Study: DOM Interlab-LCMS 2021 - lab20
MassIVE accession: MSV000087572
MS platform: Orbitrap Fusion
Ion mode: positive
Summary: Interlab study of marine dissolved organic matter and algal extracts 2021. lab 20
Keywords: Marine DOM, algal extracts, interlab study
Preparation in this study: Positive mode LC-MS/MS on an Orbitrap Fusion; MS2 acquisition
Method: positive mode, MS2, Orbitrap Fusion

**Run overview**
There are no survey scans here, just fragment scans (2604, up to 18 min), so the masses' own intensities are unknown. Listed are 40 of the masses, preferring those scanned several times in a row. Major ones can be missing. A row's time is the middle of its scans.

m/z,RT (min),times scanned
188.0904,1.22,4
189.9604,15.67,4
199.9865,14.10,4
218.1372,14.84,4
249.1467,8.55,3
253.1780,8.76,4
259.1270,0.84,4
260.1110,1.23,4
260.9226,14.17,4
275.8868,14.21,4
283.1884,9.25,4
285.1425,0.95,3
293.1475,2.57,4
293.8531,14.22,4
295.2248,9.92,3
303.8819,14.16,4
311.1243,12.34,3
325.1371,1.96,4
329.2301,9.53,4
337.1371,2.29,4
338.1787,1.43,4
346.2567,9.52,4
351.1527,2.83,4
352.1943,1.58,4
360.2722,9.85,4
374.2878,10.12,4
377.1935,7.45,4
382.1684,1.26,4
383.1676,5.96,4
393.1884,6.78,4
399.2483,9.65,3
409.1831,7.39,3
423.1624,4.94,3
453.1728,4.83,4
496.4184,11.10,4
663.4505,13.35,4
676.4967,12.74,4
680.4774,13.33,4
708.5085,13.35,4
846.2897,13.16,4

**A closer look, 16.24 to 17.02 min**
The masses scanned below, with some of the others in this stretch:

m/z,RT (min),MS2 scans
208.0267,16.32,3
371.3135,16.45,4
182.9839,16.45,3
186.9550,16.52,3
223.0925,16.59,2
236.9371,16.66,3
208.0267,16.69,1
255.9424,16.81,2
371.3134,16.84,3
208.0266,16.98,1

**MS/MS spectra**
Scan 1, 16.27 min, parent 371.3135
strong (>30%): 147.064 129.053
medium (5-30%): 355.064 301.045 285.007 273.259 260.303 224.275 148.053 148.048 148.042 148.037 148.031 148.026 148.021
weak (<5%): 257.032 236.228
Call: Small ions: 147.064 C6H11O4+, 129.053 C6H9O3+.

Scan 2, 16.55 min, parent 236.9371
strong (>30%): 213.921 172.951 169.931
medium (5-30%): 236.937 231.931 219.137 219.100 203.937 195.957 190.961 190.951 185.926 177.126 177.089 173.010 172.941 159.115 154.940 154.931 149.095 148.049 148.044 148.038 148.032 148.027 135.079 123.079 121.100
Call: Reads as inorganic or metal-containing ion.

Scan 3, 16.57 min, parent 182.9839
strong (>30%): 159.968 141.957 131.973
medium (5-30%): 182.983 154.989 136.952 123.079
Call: Reads as inorganic or metal-containing ion.

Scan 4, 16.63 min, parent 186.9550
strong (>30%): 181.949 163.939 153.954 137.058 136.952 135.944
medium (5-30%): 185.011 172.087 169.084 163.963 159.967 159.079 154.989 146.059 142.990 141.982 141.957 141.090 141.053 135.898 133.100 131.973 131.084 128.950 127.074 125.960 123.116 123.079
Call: Reads as inorganic or metal-containing ion.

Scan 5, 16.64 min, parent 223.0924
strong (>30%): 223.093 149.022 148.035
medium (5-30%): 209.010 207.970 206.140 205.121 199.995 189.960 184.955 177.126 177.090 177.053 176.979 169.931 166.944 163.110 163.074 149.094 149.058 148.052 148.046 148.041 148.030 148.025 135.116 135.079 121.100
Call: Composition C10H16NaO4+; not identified further. This ion alone may not settle the call.

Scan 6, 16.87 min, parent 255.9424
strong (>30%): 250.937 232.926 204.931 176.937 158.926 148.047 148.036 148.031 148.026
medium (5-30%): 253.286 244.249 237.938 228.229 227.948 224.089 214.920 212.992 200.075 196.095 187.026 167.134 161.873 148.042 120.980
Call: Reads as inorganic or metal-containing ion.

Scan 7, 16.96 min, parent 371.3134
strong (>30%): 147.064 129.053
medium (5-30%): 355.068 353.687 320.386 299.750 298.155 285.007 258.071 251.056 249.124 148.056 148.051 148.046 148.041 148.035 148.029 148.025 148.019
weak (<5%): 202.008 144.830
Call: Likely Di(2-ethylhexyl) adipate, CCCCC(CC)COC(=O)CCCCC(=O)OCC(CC)CCCC (C22H42O4, [M+H]+). Class: Fatty Acyls.
Possible structures for C22H42O4 [M+H]+ (probability):
- Di(2-ethylhexyl) adipate, CCCCC(CC)COC(=O)CCCCC(=O)OCC(CC)CCCC 0.81
- other 0.19
Peaks:
- 129.053 C6H9O3+
- 147.064 C6H11O4+

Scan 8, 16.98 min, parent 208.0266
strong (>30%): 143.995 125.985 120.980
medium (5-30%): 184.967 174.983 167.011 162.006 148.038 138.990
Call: Probably not a sample metabolite as such: calcium adduct ion, CaC8H10NO3+.

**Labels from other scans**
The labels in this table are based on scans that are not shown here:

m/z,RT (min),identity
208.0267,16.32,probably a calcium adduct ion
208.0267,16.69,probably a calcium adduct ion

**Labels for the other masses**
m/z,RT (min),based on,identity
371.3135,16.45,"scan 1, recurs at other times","unknown (perhaps background, or a peak's tail)"
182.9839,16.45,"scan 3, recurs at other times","probably an inorganic or metal-containing ion (perhaps background, or a peak's tail)"
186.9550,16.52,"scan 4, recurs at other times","probably an inorganic or metal-containing ion (perhaps background, or a peak's tail)"
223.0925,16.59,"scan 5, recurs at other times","probably C10H16NaO4+ (perhaps background, or a peak's tail)"
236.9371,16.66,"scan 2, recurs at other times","probably an inorganic or metal-containing ion (perhaps background, or a peak's tail)"
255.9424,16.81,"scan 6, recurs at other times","probably an inorganic or metal-containing ion (perhaps background, or a peak's tail)"
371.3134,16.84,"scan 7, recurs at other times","likely Di(2-ethylhexyl) adipate, C22H42O4 [M+H]+, usually a lab contaminant (perhaps background, or a peak's tail)"
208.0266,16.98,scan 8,probably a calcium adduct ion